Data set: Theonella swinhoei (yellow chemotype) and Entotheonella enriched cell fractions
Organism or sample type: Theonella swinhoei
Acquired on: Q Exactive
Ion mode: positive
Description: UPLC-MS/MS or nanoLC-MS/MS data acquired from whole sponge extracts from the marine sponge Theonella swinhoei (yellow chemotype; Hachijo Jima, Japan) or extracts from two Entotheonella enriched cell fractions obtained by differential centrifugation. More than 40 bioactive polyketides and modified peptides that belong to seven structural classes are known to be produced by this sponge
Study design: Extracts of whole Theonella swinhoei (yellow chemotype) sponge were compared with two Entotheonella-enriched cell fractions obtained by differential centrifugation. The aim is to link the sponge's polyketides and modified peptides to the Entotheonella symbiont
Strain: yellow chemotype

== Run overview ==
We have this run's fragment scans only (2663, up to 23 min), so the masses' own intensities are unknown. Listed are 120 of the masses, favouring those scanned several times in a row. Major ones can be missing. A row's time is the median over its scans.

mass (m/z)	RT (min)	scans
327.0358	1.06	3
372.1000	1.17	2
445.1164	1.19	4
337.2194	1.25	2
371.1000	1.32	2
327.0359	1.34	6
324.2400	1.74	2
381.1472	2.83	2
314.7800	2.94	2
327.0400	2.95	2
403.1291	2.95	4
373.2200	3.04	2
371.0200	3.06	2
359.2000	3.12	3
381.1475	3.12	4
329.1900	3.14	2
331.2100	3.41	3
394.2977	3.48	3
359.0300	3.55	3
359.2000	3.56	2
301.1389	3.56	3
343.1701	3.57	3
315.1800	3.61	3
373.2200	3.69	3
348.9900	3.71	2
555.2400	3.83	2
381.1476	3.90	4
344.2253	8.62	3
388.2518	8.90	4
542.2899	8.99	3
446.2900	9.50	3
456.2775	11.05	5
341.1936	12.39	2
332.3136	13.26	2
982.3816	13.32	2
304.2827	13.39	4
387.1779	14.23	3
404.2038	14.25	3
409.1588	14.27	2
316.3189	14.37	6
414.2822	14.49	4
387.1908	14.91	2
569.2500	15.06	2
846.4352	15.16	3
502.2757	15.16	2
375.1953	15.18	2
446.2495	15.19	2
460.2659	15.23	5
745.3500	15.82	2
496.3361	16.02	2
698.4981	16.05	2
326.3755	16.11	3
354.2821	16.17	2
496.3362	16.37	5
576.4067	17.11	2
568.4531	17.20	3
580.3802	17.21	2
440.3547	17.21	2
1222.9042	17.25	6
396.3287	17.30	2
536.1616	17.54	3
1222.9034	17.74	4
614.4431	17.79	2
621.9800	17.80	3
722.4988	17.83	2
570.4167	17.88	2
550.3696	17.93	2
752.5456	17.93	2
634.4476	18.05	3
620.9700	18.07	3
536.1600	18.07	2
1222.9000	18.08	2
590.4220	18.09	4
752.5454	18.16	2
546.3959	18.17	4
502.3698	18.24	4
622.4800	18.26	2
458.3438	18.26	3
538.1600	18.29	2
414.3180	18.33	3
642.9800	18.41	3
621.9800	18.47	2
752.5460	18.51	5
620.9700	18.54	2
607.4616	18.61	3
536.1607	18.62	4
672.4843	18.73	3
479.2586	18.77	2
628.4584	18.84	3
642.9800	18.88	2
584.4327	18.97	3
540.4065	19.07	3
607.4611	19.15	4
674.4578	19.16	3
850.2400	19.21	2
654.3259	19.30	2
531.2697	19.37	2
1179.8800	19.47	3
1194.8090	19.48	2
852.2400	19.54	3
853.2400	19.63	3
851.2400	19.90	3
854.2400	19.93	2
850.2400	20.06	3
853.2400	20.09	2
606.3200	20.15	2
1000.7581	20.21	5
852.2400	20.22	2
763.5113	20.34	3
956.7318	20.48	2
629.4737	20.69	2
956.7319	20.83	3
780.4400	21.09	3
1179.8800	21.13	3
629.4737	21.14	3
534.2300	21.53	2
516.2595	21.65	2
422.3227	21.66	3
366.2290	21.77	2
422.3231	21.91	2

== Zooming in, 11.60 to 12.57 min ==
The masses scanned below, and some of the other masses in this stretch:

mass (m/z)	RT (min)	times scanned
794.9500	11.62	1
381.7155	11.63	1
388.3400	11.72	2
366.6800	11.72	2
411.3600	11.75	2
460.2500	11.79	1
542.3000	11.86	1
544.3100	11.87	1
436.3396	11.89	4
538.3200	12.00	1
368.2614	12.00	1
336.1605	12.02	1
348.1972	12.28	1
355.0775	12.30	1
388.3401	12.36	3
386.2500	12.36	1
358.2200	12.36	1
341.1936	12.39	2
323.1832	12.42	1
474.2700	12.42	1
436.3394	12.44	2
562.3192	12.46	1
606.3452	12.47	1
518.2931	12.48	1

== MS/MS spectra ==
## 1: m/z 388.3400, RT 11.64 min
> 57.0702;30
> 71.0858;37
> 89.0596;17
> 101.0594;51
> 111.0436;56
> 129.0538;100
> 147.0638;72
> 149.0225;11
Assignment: Likely Di(2-ethylhexyl) adipate, CCCCC(CC)COC(=O)CCCCC(=O)OCC(CC)CCCC (C22H42O4, [M+NH4]+). Confidence 0.77. Class: Fatty Acyls.
Structure candidates for C22H42O4 [M+NH4]+, most likely first:
- Di(2-ethylhexyl) adipate, CCCCC(CC)COC(=O)CCCCC(=O)OCC(CC)CCCC: 0.77
- none of these: 0.23
Peak assignments:
- 147.0638: C6H11O4+
- 129.0538: C6H9O3+
- 111.0436: C6H7O2+
- 101.0594: C5H9O2+
- 71.0858: C5H11+
- 57.0702: C4H9+ from *CCCC

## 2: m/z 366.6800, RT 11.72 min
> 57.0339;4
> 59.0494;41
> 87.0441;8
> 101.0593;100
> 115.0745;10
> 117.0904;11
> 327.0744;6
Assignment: By mass alone: 117.0904 C6H13O2+, 115.0745 C6H11O2+, 101.0593 C5H9O2+, 87.0441 C4H7O2+, 59.0494 C3H7O+.

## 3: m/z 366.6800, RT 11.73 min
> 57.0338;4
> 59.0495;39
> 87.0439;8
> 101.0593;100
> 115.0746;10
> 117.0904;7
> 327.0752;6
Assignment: By mass alone: 117.0904 C6H13O2+, 115.0746 C6H11O2+, 101.0593 C5H9O2+, 87.0439 C4H7O2+, 59.0495 C3H7O+.

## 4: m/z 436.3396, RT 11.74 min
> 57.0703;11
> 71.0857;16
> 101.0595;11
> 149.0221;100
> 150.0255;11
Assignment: Likely Diisononyl phthalate, CC(C)CCCCCCOC(=O)c1ccccc1C(=O)OCCCCCCC(C)C or a close isomer (C26H42O4, [M+NH4]+). Confidence 0.86.
Structure candidates for C26H42O4 [M+NH4]+, most likely first:
- Diisononyl phthalate, CC(C)CCCCCCOC(=O)c1ccccc1C(=O)OCCCCCCC(C)C: 0.40
- Bis(3,5,5-trimethylhexyl) phthalate, CC(CCOC(=O)c1ccccc1C(=O)OCCC(C)CC(C)(C)C)CC(C)(C)C: 0.06
- Dinonyl phthalate, CCCCCCCCCOC(=O)c1ccccc1C(=O)OCCCCCCCCC: 0.04
- none of these: 0.50
Peak assignments:
- 149.0221: C8H5O3+
- 101.0595: C5H9O2+
- 71.0857: C5H11+
- 57.0703: C4H9+

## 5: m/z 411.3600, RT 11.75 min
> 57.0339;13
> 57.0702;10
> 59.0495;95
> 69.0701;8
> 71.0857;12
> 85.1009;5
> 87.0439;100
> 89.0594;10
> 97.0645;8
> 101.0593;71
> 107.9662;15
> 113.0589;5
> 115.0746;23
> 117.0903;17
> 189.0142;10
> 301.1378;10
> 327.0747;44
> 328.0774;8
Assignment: By mass alone: 117.0903 C6H13O2+, 115.0746 C6H11O2+, 101.0593 C5H9O2+, 97.0645 C6H9O+, 89.0594 C4H9O2+, 87.0439 C4H7O2+, 71.0857 C5H11+, 69.0701 C5H9+, 59.0495 C3H7O+.

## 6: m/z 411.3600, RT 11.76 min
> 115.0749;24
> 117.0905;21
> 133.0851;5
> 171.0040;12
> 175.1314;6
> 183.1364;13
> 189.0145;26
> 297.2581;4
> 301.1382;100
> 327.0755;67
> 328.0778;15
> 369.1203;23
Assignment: By mass alone: 117.0905 C6H13O2+, 115.0749 C6H11O2+.

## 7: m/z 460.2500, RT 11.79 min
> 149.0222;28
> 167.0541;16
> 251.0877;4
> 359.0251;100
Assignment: Reads as siloxane background ion. Confidence 0.95.

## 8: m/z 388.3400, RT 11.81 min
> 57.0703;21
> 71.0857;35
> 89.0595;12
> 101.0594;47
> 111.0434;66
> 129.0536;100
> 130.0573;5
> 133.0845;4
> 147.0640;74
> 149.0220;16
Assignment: Likely Di(2-ethylhexyl) adipate, CCCCC(CC)COC(=O)CCCCC(=O)OCC(CC)CCCC (C22H42O4, [M+NH4]+). Confidence 0.77.
Structure candidates for C22H42O4 [M+NH4]+, most likely first:
- Di(2-ethylhexyl) adipate, CCCCC(CC)COC(=O)CCCCC(=O)OCC(CC)CCCC: 0.77
- none of these: 0.23
Peak assignments:
- 147.0640: C6H11O4+
- 129.0536: C6H9O3+
- 111.0434: C6H7O2+
- 101.0594: C5H9O2+
- 71.0857: C5H11+
- 57.0703: C4H9+ from *CCCC

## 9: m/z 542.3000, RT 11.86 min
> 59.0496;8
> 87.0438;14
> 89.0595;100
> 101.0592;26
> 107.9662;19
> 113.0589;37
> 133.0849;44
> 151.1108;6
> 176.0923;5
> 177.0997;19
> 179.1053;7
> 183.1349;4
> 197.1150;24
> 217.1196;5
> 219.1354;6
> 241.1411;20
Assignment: By mass alone: 151.1108 C10H15O+, 133.0849 C6H13O3+, 113.0589 C6H9O2+, 101.0592 C5H9O2+, 89.0595 C4H9O2+, 87.0438 C4H7O2+. Possible markers: 133.0849 (polyethylene glycol unit), 89.0595 (polyethylene glycol unit).

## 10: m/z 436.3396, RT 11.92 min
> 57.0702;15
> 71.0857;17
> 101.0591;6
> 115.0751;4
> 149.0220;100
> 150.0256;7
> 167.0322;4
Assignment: Likely Diisononyl phthalate, CC(C)CCCCCCOC(=O)c1ccccc1C(=O)OCCCCCCC(C)C or a close isomer (C26H42O4, [M+NH4]+). Confidence 0.85.
Structure candidates for C26H42O4 [M+NH4]+, most likely first:
- Diisononyl phthalate, CC(C)CCCCCCOC(=O)c1ccccc1C(=O)OCCCCCCC(C)C: 0.40
- Bis(3,5,5-trimethylhexyl) phthalate, CC(CCOC(=O)c1ccccc1C(=O)OCCC(C)CC(C)(C)C)CC(C)(C)C: 0.06
- Dinonyl phthalate, CCCCCCCCCOC(=O)c1ccccc1C(=O)OCCCCCCCCC: 0.04
- none of these: 0.50
Peak assignments:
- 167.0322: C8H7O4+
- 149.0220: C8H5O3+
- 115.0751: C6H11O2+
- 101.0591: C5H9O2+
- 71.0857: C5H11+
- 57.0702: C4H9+

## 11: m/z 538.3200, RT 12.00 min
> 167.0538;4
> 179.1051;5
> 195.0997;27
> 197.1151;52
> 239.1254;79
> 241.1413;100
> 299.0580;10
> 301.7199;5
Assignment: Unknown.

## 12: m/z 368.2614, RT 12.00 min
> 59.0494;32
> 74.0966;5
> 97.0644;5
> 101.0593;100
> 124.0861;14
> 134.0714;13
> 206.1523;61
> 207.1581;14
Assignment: Tentative formulas, best first: C17H38NO7+ 0.50. Assuming C17H38NO7+: assigned ions: 101.0593 C5H9O2+, 97.0644 C6H9O+, 59.0494 C3H7O+.

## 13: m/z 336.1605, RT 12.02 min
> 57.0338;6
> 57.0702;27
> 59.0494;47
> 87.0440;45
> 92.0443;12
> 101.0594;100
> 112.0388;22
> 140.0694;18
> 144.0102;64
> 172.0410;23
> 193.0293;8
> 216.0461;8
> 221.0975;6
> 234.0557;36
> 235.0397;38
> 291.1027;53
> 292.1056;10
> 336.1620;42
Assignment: Ion formula probably C18H26NO3S+. Confidence 0.51.
Peak assignments:
- 336.1620: C18H26NO3S+ (precursor)
- 291.1027: C16H19O3S+ (C2H7N lost)
- 221.0975: C13H17OS+
- 172.0410: C7H10NO2S+
- 144.0102: C5H6NO2S+
- 140.0694: C7H10NO2+
- 112.0388: C5H6NO2+
- 101.0594: C5H9O2+
- 87.0440: C4H7O2+
- 59.0494: C3H7O+
- 57.0702: C4H9+
- 57.0338: C3H5O+

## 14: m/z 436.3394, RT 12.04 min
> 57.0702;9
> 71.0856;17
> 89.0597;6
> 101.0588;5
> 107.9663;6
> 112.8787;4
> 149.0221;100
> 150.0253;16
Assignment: Likely Diisononyl phthalate, CC(C)CCCCCCOC(=O)c1ccccc1C(=O)OCCCCCCC(C)C or a close isomer (C26H42O4, [M+NH4]+). Confidence 0.86. Class: Benzene and substituted derivatives.
Structure candidates for C26H42O4 [M+NH4]+, most likely first:
- Diisononyl phthalate, CC(C)CCCCCCOC(=O)c1ccccc1C(=O)OCCCCCCC(C)C: 0.40
- Bis(3,5,5-trimethylhexyl) phthalate, CC(CCOC(=O)c1ccccc1C(=O)OCCC(C)CC(C)(C)C)CC(C)(C)C: 0.06
- Dinonyl phthalate, CCCCCCCCCOC(=O)c1ccccc1C(=O)OCCCCCCCCC: 0.04
- none of these: 0.50
Peak assignments:
- 149.0221: C8H5O3+
- 101.0588: C5H9O2+
- 71.0856: C5H11+
- 57.0702: C4H9+

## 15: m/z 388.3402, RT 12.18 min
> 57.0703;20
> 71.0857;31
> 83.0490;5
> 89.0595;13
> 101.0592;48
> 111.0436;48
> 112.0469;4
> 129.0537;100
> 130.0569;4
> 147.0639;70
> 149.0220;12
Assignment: Likely Di(2-ethylhexyl) adipate, CCCCC(CC)COC(=O)CCCCC(=O)OCC(CC)CCCC (C22H42O4, [M+NH4]+). Confidence 0.77. Class: Fatty Acyls.
Structure candidates for C22H42O4 [M+NH4]+, most likely first:
- Di(2-ethylhexyl) adipate, CCCCC(CC)COC(=O)CCCCC(=O)OCC(CC)CCCC: 0.77
- none of these: 0.23
Peak assignments:
- 147.0639: C6H11O4+
- 129.0537: C6H9O3+
- 111.0436: C6H7O2+
- 101.0592: C5H9O2+
- 83.0490: C5H7O+
- 71.0857: C5H11+
- 57.0703: C4H9+ from *CCCC

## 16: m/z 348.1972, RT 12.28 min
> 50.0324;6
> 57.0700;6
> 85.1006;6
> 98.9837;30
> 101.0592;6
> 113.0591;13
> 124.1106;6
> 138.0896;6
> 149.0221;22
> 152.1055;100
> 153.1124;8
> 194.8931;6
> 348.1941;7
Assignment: By mass alone: 153.1124 C7H13N4+, 113.0591 C6H9O2+, 101.0592 C5H9O2+, 85.1006 C6H13+, 57.0700 C4H9+.

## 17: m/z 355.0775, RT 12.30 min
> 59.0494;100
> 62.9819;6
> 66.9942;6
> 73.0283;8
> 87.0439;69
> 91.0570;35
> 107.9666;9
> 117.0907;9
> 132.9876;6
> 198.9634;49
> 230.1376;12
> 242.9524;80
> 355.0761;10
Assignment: By mass alone: 117.0907 C6H13O2+, 87.0439 C4H7O2+, 73.0283 C3H5O2+, 59.0494 C3H7O+.

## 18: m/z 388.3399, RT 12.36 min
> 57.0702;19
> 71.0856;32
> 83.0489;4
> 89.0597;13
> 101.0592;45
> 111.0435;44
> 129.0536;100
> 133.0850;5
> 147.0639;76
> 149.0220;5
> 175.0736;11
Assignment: Likely Di(2-ethylhexyl) adipate, CCCCC(CC)COC(=O)CCCCC(=O)OCC(CC)CCCC (C22H42O4, [M+NH4]+). Confidence 0.77.
Structure candidates for C22H42O4 [M+NH4]+, most likely first:
- Di(2-ethylhexyl) adipate, CCCCC(CC)COC(=O)CCCCC(=O)OCC(CC)CCCC: 0.77
- none of these: 0.23
Peak assignments:
- 147.0639: C6H11O4+
- 129.0536: C6H9O3+
- 111.0435: C6H7O2+
- 101.0592: C5H9O2+
- 83.0489: C5H7O+
- 71.0856: C5H11+
- 57.0702: C4H9+ from *CCCC

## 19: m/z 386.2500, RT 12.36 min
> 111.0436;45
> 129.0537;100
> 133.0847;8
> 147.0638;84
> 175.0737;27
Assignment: Tentative formulas, best first: C20H36NO6+ 0.61. Assuming C20H36NO6+: peaks explained: 175.0737 C11H11O2+, 147.0638 C6H11O4+, 133.0847 C6H13O3+, 129.0537 C6H9O3+, 111.0436 C6H7O2+.

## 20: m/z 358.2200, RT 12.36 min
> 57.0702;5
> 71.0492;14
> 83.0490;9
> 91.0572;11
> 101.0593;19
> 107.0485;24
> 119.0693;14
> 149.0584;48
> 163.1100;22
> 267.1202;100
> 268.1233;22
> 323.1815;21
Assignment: Ion formula probably C18H32NO6+.

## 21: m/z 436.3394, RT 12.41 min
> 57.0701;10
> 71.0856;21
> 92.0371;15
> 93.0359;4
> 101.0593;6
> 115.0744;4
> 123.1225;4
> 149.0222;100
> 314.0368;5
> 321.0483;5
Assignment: Likely Diisononyl phthalate, CC(C)CCCCCCOC(=O)c1ccccc1C(=O)OCCCCCCC(C)C or a close isomer (C26H42O4, [M+NH4]+). Confidence 0.84.
Structure candidates for C26H42O4 [M+NH4]+, most likely first:
- Diisononyl phthalate, CC(C)CCCCCCOC(=O)c1ccccc1C(=O)OCCCCCCC(C)C: 0.39
- Bis(3,5,5-trimethylhexyl) phthalate, CC(CCOC(=O)c1ccccc1C(=O)OCCC(C)CC(C)(C)C)CC(C)(C)C: 0.06
- Dinonyl phthalate, CCCCCCCCCOC(=O)c1ccccc1C(=O)OCCCCCCCCC: 0.04
- none of these: 0.51
Peak assignments:
- 149.0222: C8H5O3+
- 115.0744: C6H11O2+
- 101.0593: C5H9O2+
- 71.0856: C5H11+
- 57.0701: C4H9+

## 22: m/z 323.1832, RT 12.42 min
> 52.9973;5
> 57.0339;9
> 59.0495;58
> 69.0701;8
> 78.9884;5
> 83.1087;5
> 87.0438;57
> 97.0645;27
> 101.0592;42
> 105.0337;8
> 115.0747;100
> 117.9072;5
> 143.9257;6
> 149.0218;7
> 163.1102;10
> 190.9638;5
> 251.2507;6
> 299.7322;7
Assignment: Ion formula C18H27O5+; adduct and structure open. This ion alone may not settle the call. Confidence 0.96.
Peak assignments:
- 163.1102: C11H15O+
- 149.0218: C8H5O3+
- 115.0747: C6H11O2+
- 105.0337: C7H5O+
- 101.0592: C5H9O2+
- 97.0645: C6H9O+
- 87.0438: C4H7O2+
- 69.0701: C5H9+
- 59.0495: C3H7O+
- 57.0339: C3H5O+

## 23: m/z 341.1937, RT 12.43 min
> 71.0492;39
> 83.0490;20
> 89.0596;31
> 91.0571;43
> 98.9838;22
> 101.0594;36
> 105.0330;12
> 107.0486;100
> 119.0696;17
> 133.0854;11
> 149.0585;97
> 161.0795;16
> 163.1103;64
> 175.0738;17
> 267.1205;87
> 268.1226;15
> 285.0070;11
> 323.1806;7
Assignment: Ion formula C18H29O6+; adduct and structure open. Confidence 1.00. Class: Benzene and substituted derivatives.
Peak assignments:
- 267.1205: C14H19O5+ (C4H10O lost)
- 175.0738: C11H11O2+
- 163.1103: C11H15O+
- 161.0795: C7H13O4+
- 149.0585: C9H9O2+
- 133.0854: C6H13O3+
- 119.0696: C5H11O3+
- 107.0486: C7H7O+
- 105.0330: C7H5O+
- 101.0594: C5H9O2+
- 89.0596: C4H9O2+
- 83.0490: C5H7O+
- 71.0492: C4H7O+

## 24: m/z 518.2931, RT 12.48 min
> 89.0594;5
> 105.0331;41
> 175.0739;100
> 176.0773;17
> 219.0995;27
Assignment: Ion formula probably C25H44NO10+. Confidence 0.53.
Peak assignments:
- 219.0995: C13H15O3+
- 175.0739: C11H11O2+
- 105.0331: C7H5O+
- 89.0594: C4H9O2+

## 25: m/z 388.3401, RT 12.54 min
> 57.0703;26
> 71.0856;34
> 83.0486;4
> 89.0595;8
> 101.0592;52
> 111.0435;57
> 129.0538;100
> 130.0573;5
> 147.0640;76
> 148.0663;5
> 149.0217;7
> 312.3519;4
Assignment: Likely Di(2-ethylhexyl) adipate, CCCCC(CC)COC(=O)CCCCC(=O)OCC(CC)CCCC (C22H42O4, [M+NH4]+). Confidence 0.78.
Structure candidates for C22H42O4 [M+NH4]+, most likely first:
- Di(2-ethylhexyl) adipate, CCCCC(CC)COC(=O)CCCCC(=O)OCC(CC)CCCC: 0.78
- none of these: 0.22
Peak assignments:
- 147.0640: C6H11O4+
- 129.0538: C6H9O3+
- 111.0435: C6H7O2+
- 101.0592: C5H9O2+
- 83.0486: C5H7O+
- 71.0856: C5H11+
- 57.0703: C4H9+ from *CCCC

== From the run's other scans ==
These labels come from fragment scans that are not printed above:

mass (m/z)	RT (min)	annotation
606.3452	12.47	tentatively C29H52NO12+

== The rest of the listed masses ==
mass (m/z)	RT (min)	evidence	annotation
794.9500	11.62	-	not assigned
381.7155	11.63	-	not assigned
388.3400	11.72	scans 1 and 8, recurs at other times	likely Di(2-ethylhexyl) adipate, C22H42O4 [M+NH4]+, usually a lab contaminant (perhaps background, or a peak's tail)
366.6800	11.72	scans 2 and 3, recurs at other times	not assigned (perhaps background, or a peak's tail)
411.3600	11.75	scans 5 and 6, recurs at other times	not assigned (perhaps background, or a peak's tail)
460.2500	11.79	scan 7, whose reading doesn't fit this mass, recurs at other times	not assigned (perhaps background, or a peak's tail)
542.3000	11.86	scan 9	not assigned
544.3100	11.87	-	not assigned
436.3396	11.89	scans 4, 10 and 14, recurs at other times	likely Diisononyl phthalate or an isomer, C26H42O4 [M+NH4]+, usually a lab contaminant (perhaps background, or a peak's tail)
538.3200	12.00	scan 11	not assigned
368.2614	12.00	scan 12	not assigned
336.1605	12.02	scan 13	tentatively C18H26NO3S+
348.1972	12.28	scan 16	not assigned
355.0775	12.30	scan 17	not assigned
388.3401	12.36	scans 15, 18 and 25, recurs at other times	likely Di(2-ethylhexyl) adipate, C22H42O4 [M+NH4]+, usually a lab contaminant (perhaps background, or a peak's tail)
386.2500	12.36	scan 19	not assigned
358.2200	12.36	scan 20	tentatively C18H32NO6+
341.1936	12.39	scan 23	C18H29O6+
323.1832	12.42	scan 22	probably C18H27O5+
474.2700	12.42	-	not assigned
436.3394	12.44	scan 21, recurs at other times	likely Diisononyl phthalate or an isomer, C26H42O4 [M+NH4]+, usually a lab contaminant (perhaps background, or a peak's tail)
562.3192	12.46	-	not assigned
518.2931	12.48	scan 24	tentatively C25H44NO10+